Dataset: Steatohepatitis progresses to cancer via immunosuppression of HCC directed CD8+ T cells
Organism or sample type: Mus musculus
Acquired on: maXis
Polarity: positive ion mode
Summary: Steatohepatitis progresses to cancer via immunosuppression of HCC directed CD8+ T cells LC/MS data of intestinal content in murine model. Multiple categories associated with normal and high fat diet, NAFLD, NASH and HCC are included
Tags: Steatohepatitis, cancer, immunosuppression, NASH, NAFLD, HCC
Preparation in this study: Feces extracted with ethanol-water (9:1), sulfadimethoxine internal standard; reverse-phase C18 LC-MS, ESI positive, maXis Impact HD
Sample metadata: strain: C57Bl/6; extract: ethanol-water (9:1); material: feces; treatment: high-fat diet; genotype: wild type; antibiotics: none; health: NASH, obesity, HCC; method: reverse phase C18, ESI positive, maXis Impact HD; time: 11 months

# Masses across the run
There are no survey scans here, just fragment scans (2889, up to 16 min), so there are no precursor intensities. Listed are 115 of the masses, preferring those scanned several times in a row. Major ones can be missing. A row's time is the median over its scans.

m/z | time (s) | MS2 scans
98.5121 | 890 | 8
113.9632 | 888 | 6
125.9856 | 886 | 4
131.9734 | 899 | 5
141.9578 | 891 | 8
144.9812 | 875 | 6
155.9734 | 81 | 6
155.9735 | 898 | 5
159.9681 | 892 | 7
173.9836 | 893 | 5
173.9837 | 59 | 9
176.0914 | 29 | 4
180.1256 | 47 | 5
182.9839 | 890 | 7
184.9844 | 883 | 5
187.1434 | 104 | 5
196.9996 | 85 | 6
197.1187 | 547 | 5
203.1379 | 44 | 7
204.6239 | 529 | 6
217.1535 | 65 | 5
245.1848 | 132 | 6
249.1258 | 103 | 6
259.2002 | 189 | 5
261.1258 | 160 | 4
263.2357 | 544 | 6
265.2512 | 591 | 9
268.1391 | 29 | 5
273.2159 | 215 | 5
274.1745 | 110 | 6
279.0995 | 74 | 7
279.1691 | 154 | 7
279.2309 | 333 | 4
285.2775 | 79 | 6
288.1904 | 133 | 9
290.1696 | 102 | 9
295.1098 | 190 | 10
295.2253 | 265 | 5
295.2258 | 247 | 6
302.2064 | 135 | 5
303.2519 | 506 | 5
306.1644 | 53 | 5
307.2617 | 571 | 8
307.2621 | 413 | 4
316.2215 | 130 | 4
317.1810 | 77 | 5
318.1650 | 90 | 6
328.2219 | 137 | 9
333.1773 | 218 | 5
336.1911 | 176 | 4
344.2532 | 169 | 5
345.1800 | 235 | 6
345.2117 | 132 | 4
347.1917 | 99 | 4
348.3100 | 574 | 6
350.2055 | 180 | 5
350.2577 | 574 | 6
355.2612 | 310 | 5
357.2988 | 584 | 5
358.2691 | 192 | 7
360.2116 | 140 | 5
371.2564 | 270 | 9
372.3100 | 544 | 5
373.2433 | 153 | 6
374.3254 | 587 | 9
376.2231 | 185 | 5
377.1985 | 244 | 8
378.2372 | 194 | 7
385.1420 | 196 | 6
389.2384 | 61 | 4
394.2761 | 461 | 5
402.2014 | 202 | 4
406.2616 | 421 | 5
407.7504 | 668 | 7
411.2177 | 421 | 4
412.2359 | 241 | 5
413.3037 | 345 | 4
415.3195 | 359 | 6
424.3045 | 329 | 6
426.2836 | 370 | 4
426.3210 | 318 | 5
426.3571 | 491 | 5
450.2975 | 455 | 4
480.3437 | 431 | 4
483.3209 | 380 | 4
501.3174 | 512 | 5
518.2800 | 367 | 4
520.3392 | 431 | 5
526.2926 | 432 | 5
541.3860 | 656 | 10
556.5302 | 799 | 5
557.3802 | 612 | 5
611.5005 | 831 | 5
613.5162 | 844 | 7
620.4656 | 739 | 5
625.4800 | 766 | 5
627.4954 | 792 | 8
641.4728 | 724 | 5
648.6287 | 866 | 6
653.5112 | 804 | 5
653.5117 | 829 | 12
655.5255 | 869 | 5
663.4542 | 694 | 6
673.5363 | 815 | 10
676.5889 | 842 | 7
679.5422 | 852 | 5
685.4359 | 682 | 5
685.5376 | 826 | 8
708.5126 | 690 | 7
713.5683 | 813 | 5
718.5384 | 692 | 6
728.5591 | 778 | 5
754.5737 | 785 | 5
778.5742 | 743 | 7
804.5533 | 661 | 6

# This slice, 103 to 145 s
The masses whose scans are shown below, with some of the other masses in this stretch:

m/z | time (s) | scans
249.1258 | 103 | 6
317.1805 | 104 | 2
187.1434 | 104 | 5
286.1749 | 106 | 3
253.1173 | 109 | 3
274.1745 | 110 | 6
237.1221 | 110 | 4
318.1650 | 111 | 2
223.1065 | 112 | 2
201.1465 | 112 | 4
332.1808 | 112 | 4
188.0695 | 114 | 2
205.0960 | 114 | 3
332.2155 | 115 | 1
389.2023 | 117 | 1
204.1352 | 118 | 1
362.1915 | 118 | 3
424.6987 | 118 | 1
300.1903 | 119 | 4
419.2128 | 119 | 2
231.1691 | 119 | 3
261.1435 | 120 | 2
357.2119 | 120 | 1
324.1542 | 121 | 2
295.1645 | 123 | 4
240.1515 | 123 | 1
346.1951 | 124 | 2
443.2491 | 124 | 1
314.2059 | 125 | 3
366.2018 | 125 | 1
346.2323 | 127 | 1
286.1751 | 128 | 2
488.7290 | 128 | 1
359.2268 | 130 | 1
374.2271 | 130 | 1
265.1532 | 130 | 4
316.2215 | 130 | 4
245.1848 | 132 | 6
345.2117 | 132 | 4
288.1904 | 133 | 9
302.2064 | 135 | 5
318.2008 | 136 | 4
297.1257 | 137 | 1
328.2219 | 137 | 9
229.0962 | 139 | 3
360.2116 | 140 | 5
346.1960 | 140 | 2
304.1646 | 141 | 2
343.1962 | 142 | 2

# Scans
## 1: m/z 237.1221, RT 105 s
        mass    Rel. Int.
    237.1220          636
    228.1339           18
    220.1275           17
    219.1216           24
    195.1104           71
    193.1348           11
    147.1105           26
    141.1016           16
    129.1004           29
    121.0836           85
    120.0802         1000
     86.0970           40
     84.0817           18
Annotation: Ion C12H17N2O3+, likely [M+H]+ of C12H16N2O3; structure open. Confidence 0.96. Class: Carboxylic acids and derivatives.
Assigned peaks:
86.0970 C5H12N+
120.0802 C8H10N+
237.1220 C12H17N2O3+ (precursor)

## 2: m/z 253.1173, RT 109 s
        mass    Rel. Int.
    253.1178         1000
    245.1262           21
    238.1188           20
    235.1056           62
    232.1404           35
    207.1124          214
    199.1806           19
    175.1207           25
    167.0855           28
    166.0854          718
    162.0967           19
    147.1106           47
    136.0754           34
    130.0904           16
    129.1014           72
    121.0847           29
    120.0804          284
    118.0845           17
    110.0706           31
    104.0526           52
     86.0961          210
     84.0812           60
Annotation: C12H16N2O4, [M+H]+: Ser-phe or an isomer (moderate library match). NC(CO)C(=O)NC(Cc1ccccc1)C(=O)O. Compound class: Carboxylic acids and derivatives.
Assigned peaks:
84.0812 C5H10N+
86.0961 C5H12N+
120.0804 C8H10N+
129.1014 C6H13N2O+
136.0754 C8H10NO+
166.0854 C9H12NO2+ loss of C3H5NO2
207.1124 C11H15N2O2+ loss of CH2O2
235.1056 C12H15N2O3+ loss of H2O
253.1178 C12H17N2O4+ (precursor)

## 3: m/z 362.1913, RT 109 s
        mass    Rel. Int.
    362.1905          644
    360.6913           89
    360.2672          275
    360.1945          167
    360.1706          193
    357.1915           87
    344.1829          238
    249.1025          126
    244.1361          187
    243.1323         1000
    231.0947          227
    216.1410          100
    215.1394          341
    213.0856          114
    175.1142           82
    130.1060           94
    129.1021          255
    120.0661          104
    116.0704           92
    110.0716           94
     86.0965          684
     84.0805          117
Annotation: Ion C15H28N3O7+, likely [M+H]+ of C15H27N3O7; structure open. Confidence 0.97.
Assigned peaks:
84.0805 C5H10N+
86.0965 C5H12N+
110.0716 C5H8N3+
116.0704 C5H10NO2+
120.0661 C4H10NO3+
129.1021 C6H13N2O+
213.0856 C9H13N2O4+
215.1394 C10H19N2O3+
243.1323 C11H19N2O4+
344.1829 C15H26N3O6+ loss of H2O
362.1905 C15H28N3O7+ (precursor)

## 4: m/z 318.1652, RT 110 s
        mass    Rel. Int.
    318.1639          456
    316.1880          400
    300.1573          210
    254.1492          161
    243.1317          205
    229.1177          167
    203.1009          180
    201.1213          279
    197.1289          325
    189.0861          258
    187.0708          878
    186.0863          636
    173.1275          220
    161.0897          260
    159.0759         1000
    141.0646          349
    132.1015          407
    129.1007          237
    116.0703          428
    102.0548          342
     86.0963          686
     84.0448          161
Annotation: Ion C13H24N3O6+, likely [M+H]+ of C13H23N3O6; structure open. Confidence 0.99.
Assigned peaks:
84.0448 C4H6NO+
86.0963 C5H12N+
102.0548 C4H8NO2+
116.0703 C5H10NO2+
129.1007 C6H13N2O+
132.1015 C6H14NO2+
141.0646 C6H9N2O2+
159.0759 C6H11N2O3+
173.1275 C8H17N2O2+
186.0863 C7H12N3O3+
187.0708 C7H11N2O4+
189.0861 C7H13N2O4+
197.1289 C10H17N2O2+
203.1009 C8H15N2O4+
229.1177 C10H17N2O4+ loss of C3H7NO2
243.1317 C11H19N2O4+ loss of C2H5NO2
254.1492 C12H20N3O3+ loss of CH2O2 + H2O
318.1639 C13H24N3O6+ (precursor)

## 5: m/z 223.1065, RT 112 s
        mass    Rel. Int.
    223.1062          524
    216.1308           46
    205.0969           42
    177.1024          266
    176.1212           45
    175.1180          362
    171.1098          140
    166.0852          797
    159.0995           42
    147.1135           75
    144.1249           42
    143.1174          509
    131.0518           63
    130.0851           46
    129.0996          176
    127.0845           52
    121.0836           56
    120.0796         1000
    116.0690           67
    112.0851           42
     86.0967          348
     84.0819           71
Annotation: [M+H]+ of C11H14N2O3: Glycyl-phenylalanine, NCC(=O)NC(Cc1ccccc1)C(=O)O, or an isomer much like it. Confidence 0.95. Class: Carboxylic acids and derivatives.
Assigned peaks:
86.0967 C5H12N+
120.0796 C8H10N+
130.0851 C6H12NO2+ loss of C5H3NO
166.0852 C9H12NO2+ loss of C2H3NO
177.1024 C10H13N2O+ loss of CH2O2
205.0969 C11H13N2O2+ loss of H2O
223.1062 C11H15N2O3+ (precursor)

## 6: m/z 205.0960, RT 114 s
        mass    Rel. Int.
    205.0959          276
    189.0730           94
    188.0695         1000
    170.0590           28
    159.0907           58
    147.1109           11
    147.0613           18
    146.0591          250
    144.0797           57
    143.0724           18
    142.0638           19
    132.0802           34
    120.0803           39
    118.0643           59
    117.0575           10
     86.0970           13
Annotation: Level 2: Tryptophan | C11H12N2O2 | [M+H]+ | c1cccc2c(CC(N)C(=O)O)c[nH]c12 Could also be O=C(O)CNCc1c[nH]c2ccccc12. Class: Organoheterocyclic compounds > Indoles and derivatives.
Assigned peaks:
118.0643 C8H8N+ loss of C3H5NO2
132.0802 C9H10N+ loss of C2H3NO2
144.0797 C10H10N+ loss of CH3NO2
146.0591 C9H8NO+ loss of C2H5NO
159.0907 C10H11N2+ loss of CH2O2
170.0590 C11H8NO+ loss of H2O + NH3
188.0695 C11H10NO2+ loss of NH3
205.0959 C11H13N2O2+ (precursor)

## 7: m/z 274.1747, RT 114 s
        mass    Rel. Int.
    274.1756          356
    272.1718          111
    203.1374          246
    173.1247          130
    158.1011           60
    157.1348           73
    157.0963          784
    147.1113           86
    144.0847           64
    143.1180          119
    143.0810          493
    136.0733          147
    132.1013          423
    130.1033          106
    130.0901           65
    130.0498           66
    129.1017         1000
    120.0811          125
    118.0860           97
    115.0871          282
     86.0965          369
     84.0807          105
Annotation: Ion C12H24N3O4+, likely [M+H]+ of C12H23N3O4; structure open. Confidence 0.98.
Assigned peaks:
84.0807 C5H10N+
86.0965 C5H12N+
115.0871 C5H11N2O+
118.0860 C5H12NO2+
120.0811 C8H10N+
129.1017 C6H13N2O+
130.0498 C5H8NO3+
132.1013 C6H14NO2+
143.0810 C6H11N2O2+
143.1180 C7H15N2O+
147.1113 C6H15N2O2+
157.0963 C7H13N2O2+
203.1374 C9H19N2O3+ loss of C3H5NO
274.1756 C12H24N3O4+ (precursor)

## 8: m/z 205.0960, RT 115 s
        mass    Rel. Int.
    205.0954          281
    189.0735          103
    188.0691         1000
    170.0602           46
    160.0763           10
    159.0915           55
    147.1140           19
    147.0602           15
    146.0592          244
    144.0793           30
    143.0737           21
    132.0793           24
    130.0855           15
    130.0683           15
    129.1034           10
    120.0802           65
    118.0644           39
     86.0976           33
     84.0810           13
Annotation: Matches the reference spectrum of Tryptophan. Formula C11H12N2O2, ion [M+H]+, structure NC(Cc1c[nH]c2ccccc12)C(=O)O. Could also be O=C(O)CNCc1c[nH]c2ccccc12. Class: Organoheterocyclic compounds / Indoles and derivatives.
Assigned peaks:
118.0644 C8H8N+ loss of C3H5NO2
132.0793 C9H10N+ loss of C2H3NO2
144.0793 C10H10N+ loss of CH3NO2
146.0592 C9H8NO+ loss of C2H5NO
159.0915 C10H11N2+ loss of CH2O2
170.0602 C11H8NO+ loss of H2O + NH3
188.0691 C11H10NO2+ loss of NH3
205.0954 C11H13N2O2+ (precursor)

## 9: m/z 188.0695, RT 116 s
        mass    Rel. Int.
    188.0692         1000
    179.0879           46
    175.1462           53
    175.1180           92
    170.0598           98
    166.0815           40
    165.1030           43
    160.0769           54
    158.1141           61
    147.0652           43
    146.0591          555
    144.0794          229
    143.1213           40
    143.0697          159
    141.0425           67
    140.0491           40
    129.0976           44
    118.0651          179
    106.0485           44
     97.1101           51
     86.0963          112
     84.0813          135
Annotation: Appears at about the same time as scan 6, and together they fit one molecule, C11H12N2O2, as [M+H]+ there and [M+H-NH3]+ here. The ion is then C11H10NO2+.
Assigned peaks:
118.0651 C8H8N+ loss of C3H2O2
140.0491 C10H6N+ loss of CH4O2
144.0794 C10H10N+ loss of CO2
146.0591 C9H8NO+ loss of C2H2O
170.0598 C11H8NO+ loss of H2O
188.0692 C11H10NO2+ (precursor)

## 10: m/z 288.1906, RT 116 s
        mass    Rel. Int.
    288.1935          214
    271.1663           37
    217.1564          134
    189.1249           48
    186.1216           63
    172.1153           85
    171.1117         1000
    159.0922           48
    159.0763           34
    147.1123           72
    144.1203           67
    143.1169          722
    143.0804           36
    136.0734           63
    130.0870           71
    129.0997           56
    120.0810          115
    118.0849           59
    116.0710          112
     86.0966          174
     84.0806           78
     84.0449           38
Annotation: Ion C13H26N3O4+, likely [M+H]+ of C13H25N3O4; structure open. Confidence 0.95.
Assigned peaks:
84.0806 C5H10N+
86.0966 C5H12N+
116.0710 C5H10NO2+
118.0849 C5H12NO2+
120.0810 C8H10N+
130.0870 C6H12NO2+
143.1169 C7H15N2O+
147.1123 C6H15N2O2+
159.0922 C10H11N2+
171.1117 C8H15N2O2+
217.1564 C13H19N3+•
288.1935 C13H26N3O4+ (precursor)
Structure candidates for C13H25N3O4 [M+H]+, most likely first:
Gly-Ile-Val, CCC(C)C(NC(=O)CN)C(=O)NC(C(=O)O)C(C)C: 17%
Gly-Leu-Val, CC(C)CC(NC(=O)CN)C(=O)NC(C(=O)O)C(C)C: 9%
Gly-Val-Ile, CCC(C)C(NC(=O)C(NC(=O)CN)C(C)C)C(=O)O: 3%
something else: 71%

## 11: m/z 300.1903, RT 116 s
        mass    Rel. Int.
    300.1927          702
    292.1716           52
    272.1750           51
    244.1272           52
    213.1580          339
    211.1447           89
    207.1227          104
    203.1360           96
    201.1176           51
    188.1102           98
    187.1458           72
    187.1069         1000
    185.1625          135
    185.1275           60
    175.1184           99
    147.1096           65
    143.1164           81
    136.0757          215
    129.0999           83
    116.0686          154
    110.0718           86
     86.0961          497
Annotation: Ion C14H26N3O4+, likely [M+H]+ of C14H25N3O4; structure open. Confidence 0.94.
Assigned peaks:
86.0961 C5H12N+
110.0718 C5H8N3+
136.0757 C8H10NO+
143.1164 C7H15N2O+
185.1275 C9H17N2O2+
187.1069 C8H15N2O3+
211.1447 C11H19N2O2+ loss of C3H7NO2
213.1580 C11H21N2O2+ loss of C3H5NO2
244.1272 C10H18N3O4+ loss of C4H8
300.1927 C14H26N3O4+ (precursor)
Structure candidates for C14H25N3O4 [M+H]+, most likely first:
Ile-Pro-Ala, CCC(C)C(N)C(=O)N1CCCC1C(=O)NC(C)C(=O)O: 15%
Leu-Pro-Ala, CC(C)CC(N)C(=O)N1CCCC1C(=O)NC(C)C(=O)O: 10%
something else: 75%

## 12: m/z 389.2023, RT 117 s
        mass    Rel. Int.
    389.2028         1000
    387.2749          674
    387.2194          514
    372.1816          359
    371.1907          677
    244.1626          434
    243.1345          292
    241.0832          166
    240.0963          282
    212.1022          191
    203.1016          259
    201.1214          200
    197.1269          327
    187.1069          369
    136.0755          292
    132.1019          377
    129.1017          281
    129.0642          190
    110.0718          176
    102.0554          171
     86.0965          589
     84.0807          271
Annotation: Ion C16H29N4O7+, likely [M+H]+ of C16H28N4O7; structure open. Confidence 0.97.
Assigned peaks:
84.0807 C5H10N+
86.0965 C5H12N+
102.0554 C4H8NO2+
110.0718 C5H8N3+
129.1017 C6H13N2O+
132.1019 C6H14NO2+
136.0755 C8H10NO+
187.1069 C8H15N2O3+
197.1269 C10H17N2O2+
201.1214 C9H17N2O3+
203.1016 C8H15N2O4+
212.1022 C9H14N3O3+
240.0963 C10H14N3O4+
241.0832 C13H11N3O2+•
243.1345 C11H19N2O4+
371.1907 C16H27N4O6+ loss of H2O
389.2028 C16H29N4O7+ (precursor)

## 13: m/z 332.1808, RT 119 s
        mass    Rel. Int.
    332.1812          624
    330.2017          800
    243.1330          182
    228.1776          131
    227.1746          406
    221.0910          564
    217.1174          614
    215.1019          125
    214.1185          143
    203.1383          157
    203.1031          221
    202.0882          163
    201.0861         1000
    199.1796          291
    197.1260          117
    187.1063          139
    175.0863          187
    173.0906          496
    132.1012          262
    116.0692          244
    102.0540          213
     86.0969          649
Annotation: Ion C14H26N3O6+, likely [M+H]+ of C14H25N3O6; structure open. Confidence 0.96.
Assigned peaks:
86.0969 C5H12N+
102.0540 C4H8NO2+
116.0692 C5H10NO2+
132.1012 C6H14NO2+
173.0906 C7H13N2O3+
175.0863 C10H11N2O+
187.1063 C8H15N2O3+
199.1796 C11H23N2O+
201.0861 C8H13N2O4+
203.1031 C8H15N2O4+
203.1383 C9H19N2O3+
214.1185 C9H16N3O3+
215.1019 C9H15N2O4+
217.1174 C9H17N2O4+
221.0910 C11H13N2O3+
227.1746 C12H23N2O2+
243.1330 C11H19N2O4+ loss of C3H7NO2
332.1812 C14H26N3O6+ (precursor)
Structure candidates for C14H25N3O6 [M+H]+, most likely first:
Glu-Ala-Leu, CC(C)CC(NC(=O)C(C)NC(=O)C(N)CCC(=O)O)C(=O)O: 7%
Glu-Ala-Ile, CCC(C)C(NC(=O)C(C)NC(=O)C(N)CCC(=O)O)C(=O)O: 4%
something else: 89%

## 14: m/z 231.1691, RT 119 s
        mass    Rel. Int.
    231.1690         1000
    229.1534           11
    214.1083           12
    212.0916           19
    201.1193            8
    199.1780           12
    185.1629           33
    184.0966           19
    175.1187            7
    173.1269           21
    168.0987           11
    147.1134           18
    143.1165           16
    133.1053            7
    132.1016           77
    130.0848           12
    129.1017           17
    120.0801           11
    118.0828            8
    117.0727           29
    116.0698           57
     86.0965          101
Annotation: Ion C11H23N2O3+, likely [M+H]+ of C11H22N2O3; structure open. Confidence 0.94. Class: Carboxylic acids and derivatives.
Assigned peaks:
86.0965 C5H12N+
116.0698 C5H10NO2+
120.0801 C8H10N+
129.1017 C6H13N2O+
130.0848 C6H12NO2+
132.1016 C6H14NO2+ loss of C5H9NO
143.1165 C7H15N2O+ loss of C4H8O2
147.1134 C6H15N2O2+ loss of C5H8O
173.1269 C8H17N2O2+ loss of C3H6O
231.1690 C11H23N2O3+ (precursor)
Structure candidates for C11H22N2O3 [M+H]+, most likely first:
Valylleucine, CC(C)CC(NC(=O)C(N)C(C)C)C(=O)O: 7%
ValylIsoleucine, CCC(C)C(NC(=O)C(N)C(C)C)C(=O)O: 7%
Leucylvaline, CC(C)CC(N)C(=O)NC(C(=O)O)C(C)C: 5%
CCCCNCC(=O)NC(C(=O)O)C(C)C: 3%
2-(5-aminopentanoylamino)-4-methylpentanoic acid, CC(C)CC(NC(=O)CCCCN)C(=O)O: 3%
something else: 75%

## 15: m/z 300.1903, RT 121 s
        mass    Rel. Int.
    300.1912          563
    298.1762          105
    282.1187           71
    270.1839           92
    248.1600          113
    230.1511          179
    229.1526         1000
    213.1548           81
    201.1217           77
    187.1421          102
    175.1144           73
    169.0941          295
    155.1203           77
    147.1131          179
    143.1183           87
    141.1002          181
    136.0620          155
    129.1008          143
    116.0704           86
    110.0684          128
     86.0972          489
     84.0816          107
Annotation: Ion C14H26N3O4+, likely [M+H]+ of C14H25N3O4; structure open. Confidence 0.94.
Assigned peaks:
84.0816 C5H10N+
86.0972 C5H12N+
116.0704 C5H10NO2+
129.1008 C6H13N2O+
136.0620 C7H8N2O+•
143.1183 C7H15N2O+
147.1131 C6H15N2O2+
201.1217 C9H17N2O3+ loss of C5H9NO
229.1526 C11H21N2O3+ loss of C3H5NO
248.1600 C10H22N3O4+ loss of C4H4
300.1912 C14H26N3O4+ (precursor)
Structure candidates for C14H25N3O4 [M+H]+, most likely first:
Ala-Pro-Ile, CCC(C)C(NC(=O)C1CCCN1C(=O)C(C)N)C(=O)O: 14%
Ala-Pro-Leu, CC(C)CC(NC(=O)C1CCCN1C(=O)C(C)N)C(=O)O: 7%
something else: 79%

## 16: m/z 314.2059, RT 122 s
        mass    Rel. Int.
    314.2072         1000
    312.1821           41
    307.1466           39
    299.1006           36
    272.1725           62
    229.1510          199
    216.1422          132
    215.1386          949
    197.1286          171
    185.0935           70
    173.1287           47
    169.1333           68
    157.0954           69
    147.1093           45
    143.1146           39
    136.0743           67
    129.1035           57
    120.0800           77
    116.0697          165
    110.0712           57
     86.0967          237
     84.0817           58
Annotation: Ion C15H28N3O4+, likely [M+H]+ of C15H27N3O4; structure open. Confidence 0.93.
Assigned peaks:
84.0817 C5H10N+
86.0967 C5H12N+
110.0712 C5H8N3+
116.0697 C5H10NO2+
120.0800 C8H10N+
136.0743 C8H10NO+
169.1333 C9H17N2O+
173.1287 C8H17N2O2+
197.1286 C10H17N2O2+
215.1386 C10H19N2O3+ loss of C5H9NO
314.2072 C15H28N3O4+ (precursor)
Structure candidates for C15H27N3O4 [M+H]+, most likely first:
Val-Pro-Val, CC(C)C(N)C(=O)N1CCCC1C(=O)NC(C(=O)O)C(C)C: 10%
something else: 90%

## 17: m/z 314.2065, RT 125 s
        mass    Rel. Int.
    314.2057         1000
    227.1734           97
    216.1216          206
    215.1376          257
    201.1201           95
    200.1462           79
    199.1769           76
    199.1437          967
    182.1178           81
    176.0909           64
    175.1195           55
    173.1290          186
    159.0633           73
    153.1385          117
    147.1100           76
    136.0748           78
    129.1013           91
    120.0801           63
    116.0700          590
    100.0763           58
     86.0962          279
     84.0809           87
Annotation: Ion C15H28N3O4+, likely [M+H]+ of C15H27N3O4; structure open. Confidence 0.97.
Assigned peaks:
84.0809 C5H10N+
86.0962 C5H12N+
100.0763 C5H10NO+
116.0700 C5H10NO2+
120.0801 C8H10N+
129.1013 C6H13N2O+
136.0748 C8H10NO+
153.1385 C9H17N2+
173.1290 C8H17N2O2+
176.0909 C7H14NO4+
182.1178 C10H16NO2+
199.1437 C10H19N2O2+
215.1376 C10H19N2O3+ loss of C5H9NO
216.1216 C10H18NO4+ loss of C5H10N2
227.1734 C12H23N2O2+ loss of C3H5NO2
314.2057 C15H28N3O4+ (precursor)

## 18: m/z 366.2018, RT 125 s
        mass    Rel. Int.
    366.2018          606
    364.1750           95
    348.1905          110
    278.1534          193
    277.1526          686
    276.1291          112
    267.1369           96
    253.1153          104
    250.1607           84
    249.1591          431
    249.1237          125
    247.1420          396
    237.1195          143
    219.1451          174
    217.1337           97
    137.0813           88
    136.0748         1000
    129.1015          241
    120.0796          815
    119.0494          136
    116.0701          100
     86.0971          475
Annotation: Ion C18H28N3O5+, likely [M+H]+ of C18H27N3O5; structure open. Confidence 0.95. Class: Polypeptides.
Assigned peaks:
86.0971 C5H12N+
116.0701 C5H10NO2+
119.0494 C8H7O+
120.0796 C8H10N+
129.1015 C6H13N2O+
136.0748 C8H10NO+
137.0813 C5H13O4+
217.1337 C13H17N2O+
247.1420 C14H19N2O2+
249.1237 C13H17N2O3+
249.1591 C14H21N2O2+
277.1526 C15H21N2O3+ loss of C3H7NO2
348.1905 C18H26N3O4+ loss of H2O
366.2018 C18H28N3O5+ (precursor)

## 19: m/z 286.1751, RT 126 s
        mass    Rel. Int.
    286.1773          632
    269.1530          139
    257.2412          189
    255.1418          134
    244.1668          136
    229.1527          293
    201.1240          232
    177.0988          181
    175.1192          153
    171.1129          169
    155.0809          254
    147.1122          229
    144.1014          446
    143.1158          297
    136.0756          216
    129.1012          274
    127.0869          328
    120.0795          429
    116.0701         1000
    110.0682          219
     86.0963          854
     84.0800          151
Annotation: Ion C13H24N3O4+, likely [M+H]+ of C13H23N3O4; structure open. Confidence 0.99.
Assigned peaks:
84.0800 C5H10N+
86.0963 C5H12N+
116.0701 C5H10NO2+
120.0795 C8H10N+
127.0869 C6H11N2O+
129.1012 C6H13N2O+
136.0756 C8H10NO+
144.1014 C7H14NO2+
147.1122 C6H15N2O2+
155.0809 C7H11N2O2+
171.1129 C8H15N2O2+
201.1240 C9H17N2O3+ loss of C4H7NO
229.1527 C11H21N2O3+ loss of C2H3NO
286.1773 C13H24N3O4+ (precursor)
Structure candidates for C13H23N3O4 [M+H]+, most likely first:
CC(C)CC(N)C(=O)NCC(=O)N1CCCC1C(=O)O: 7%
Gly-Leu-Pro, CC(C)CC(NC(=O)CN)C(=O)N1CCCC1C(=O)O: 5%
Gly-Ile-Pro, CCC(C)C(NC(=O)CN)C(=O)N1CCCC1C(=O)O: 4%
something else: 84%

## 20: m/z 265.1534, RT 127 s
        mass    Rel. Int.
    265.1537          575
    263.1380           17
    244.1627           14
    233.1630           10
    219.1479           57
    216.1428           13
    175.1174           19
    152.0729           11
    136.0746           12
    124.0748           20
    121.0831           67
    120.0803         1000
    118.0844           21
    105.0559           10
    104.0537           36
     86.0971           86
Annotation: [M+H]+, C14H20N2O3, C(C)(C)C(NC(=O)C(N)Cc1ccccc1)C(=O)O, Phenylalanylvaline [level 2]. Belongs to Organic acids and derivatives / Carboxylic acids and derivatives.
Assigned peaks:
86.0971 C5H12N+
120.0803 C8H10N+ phenylalanine immonium
219.1479 C13H19N2O+ loss of CH2O2
265.1537 C14H21N2O3+ (precursor)

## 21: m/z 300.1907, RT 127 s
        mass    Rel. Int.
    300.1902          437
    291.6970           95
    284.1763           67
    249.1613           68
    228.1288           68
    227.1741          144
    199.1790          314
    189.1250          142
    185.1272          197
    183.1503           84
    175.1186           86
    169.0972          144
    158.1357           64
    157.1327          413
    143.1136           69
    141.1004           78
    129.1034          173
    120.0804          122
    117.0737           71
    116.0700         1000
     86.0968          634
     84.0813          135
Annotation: Ion C14H26N3O4+, likely [M+H]+ of C14H25N3O4; structure open. Confidence 0.96.
Assigned peaks:
84.0813 C5H10N+
86.0968 C5H12N+
116.0700 C5H10NO2+
120.0804 C8H10N+
157.1327 C8H17N2O+
169.0972 C8H13N2O2+
185.1272 C9H17N2O2+
189.1250 C11H15N3+•
199.1790 C11H23N2O+
227.1741 C12H23N2O2+ loss of C2H3NO2
300.1902 C14H26N3O4+ (precursor)

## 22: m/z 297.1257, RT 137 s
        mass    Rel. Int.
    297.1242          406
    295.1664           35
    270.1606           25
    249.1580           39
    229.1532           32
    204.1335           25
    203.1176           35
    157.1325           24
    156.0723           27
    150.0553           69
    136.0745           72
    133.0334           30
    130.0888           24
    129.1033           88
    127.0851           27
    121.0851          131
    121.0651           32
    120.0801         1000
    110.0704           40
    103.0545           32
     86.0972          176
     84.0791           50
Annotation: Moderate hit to H-Phe-Met-OH, CSCCC(NC(=O)C(N)Cc1ccccc1)C(=O)O; C14H20N2O3S as [M+H]+. The formula is firmer than the structure. (Organic acids and derivatives / Carboxylic acids and derivatives).
Assigned peaks:
86.0972 C5H12N+
103.0545 C8H7+
120.0801 C8H10N+
136.0745 C8H10NO+
150.0553 C8H8NO2+
203.1176 C12H15N2O+ loss of C2H6O2S
297.1242 C14H21N2O3S+ (precursor)

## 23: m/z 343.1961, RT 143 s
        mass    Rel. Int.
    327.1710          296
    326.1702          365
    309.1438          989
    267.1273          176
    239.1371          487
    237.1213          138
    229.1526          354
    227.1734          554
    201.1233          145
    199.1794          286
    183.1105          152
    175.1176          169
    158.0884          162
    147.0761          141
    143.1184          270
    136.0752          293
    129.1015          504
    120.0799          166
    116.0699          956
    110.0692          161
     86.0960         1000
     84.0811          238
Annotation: Ion C15H27N4O5+, likely [M+H]+ of C15H26N4O5; structure open. Confidence 0.92.
Assigned peaks:
84.0811 C5H10N+
86.0960 C5H12N+
116.0699 C5H10NO2+
120.0799 C8H10N+
129.1015 C6H13N2O+
136.0752 C8H10NO+
143.1184 C7H15N2O+
147.0761 C5H11N2O3+
175.1176 C6H15N4O2+
199.1794 C11H23N2O+
201.1233 C9H17N2O3+
227.1734 C12H23N2O2+
229.1526 C11H21N2O3+
237.1213 C12H17N2O3+
239.1371 C12H19N2O3+
326.1702 C15H24N3O5+ loss of NH3

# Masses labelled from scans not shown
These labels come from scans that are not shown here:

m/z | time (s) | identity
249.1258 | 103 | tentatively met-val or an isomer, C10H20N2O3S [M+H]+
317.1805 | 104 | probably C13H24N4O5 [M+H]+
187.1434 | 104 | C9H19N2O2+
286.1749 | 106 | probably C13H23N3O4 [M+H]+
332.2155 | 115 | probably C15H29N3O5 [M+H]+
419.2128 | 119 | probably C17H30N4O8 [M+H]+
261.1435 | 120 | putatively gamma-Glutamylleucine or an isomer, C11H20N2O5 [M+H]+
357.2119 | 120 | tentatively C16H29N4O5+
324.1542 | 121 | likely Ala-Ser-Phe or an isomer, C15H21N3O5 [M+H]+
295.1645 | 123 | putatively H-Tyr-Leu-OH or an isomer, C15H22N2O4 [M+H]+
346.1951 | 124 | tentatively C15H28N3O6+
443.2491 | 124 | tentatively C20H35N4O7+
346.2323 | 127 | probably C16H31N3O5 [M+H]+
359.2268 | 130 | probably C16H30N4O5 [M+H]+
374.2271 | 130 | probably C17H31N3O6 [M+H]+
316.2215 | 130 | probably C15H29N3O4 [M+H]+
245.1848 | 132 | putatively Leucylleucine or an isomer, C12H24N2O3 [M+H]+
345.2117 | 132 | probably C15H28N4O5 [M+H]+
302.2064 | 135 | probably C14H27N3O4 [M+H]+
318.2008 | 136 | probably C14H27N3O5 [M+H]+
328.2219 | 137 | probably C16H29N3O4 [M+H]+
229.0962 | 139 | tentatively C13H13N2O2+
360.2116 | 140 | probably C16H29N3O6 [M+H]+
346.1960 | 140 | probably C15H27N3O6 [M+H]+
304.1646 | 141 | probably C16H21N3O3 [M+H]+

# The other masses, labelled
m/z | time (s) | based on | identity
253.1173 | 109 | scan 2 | tentatively Ser-phe or an isomer, C12H16N2O4 [M+H]+
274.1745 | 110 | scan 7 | probably C12H23N3O4 [M+H]+
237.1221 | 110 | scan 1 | probably C12H16N2O3 [M+H]+
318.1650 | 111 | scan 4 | probably C13H23N3O6 [M+H]+
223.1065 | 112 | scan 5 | Glycyl-phenylalanine or an isomer, C11H14N2O3 [M+H]+
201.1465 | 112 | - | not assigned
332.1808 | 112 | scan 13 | probably C14H25N3O6 [M+H]+
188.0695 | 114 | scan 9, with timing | probably [M+H-NH3]+ of the molecule that gives 205.0960 (putatively Tryptophan or an isomer)
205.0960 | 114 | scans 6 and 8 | putatively Tryptophan or an isomer, C11H12N2O2 [M+H]+
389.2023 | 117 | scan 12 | probably C16H28N4O7 [M+H]+
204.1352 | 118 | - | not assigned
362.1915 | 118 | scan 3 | probably C15H27N3O7 [M+H]+
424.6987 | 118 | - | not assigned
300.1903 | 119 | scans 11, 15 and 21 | probably C14H25N3O4 [M+H]+
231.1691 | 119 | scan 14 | probably C11H22N2O3 [M+H]+
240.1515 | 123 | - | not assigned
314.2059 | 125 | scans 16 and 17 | probably C15H27N3O4 [M+H]+
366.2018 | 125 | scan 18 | probably C18H27N3O5 [M+H]+
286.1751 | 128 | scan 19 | probably C13H23N3O4 [M+H]+
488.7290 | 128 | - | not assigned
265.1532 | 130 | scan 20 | putatively Phenylalanylvaline, C14H20N2O3 [M+H]+
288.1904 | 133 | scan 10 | probably C13H25N3O4 [M+H]+
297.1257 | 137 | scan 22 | tentatively H-Phe-Met-OH or an isomer, C14H20N2O3S [M+H]+
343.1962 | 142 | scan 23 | probably C15H26N4O5 [M+H]+

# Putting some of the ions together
- At 114 s, 2 masses probably come from one molecule, putatively Tryptophan or an isomer (C11H12N2O2): 205.0960 [M+H]+ and 188.0695 [M+H-NH3]+.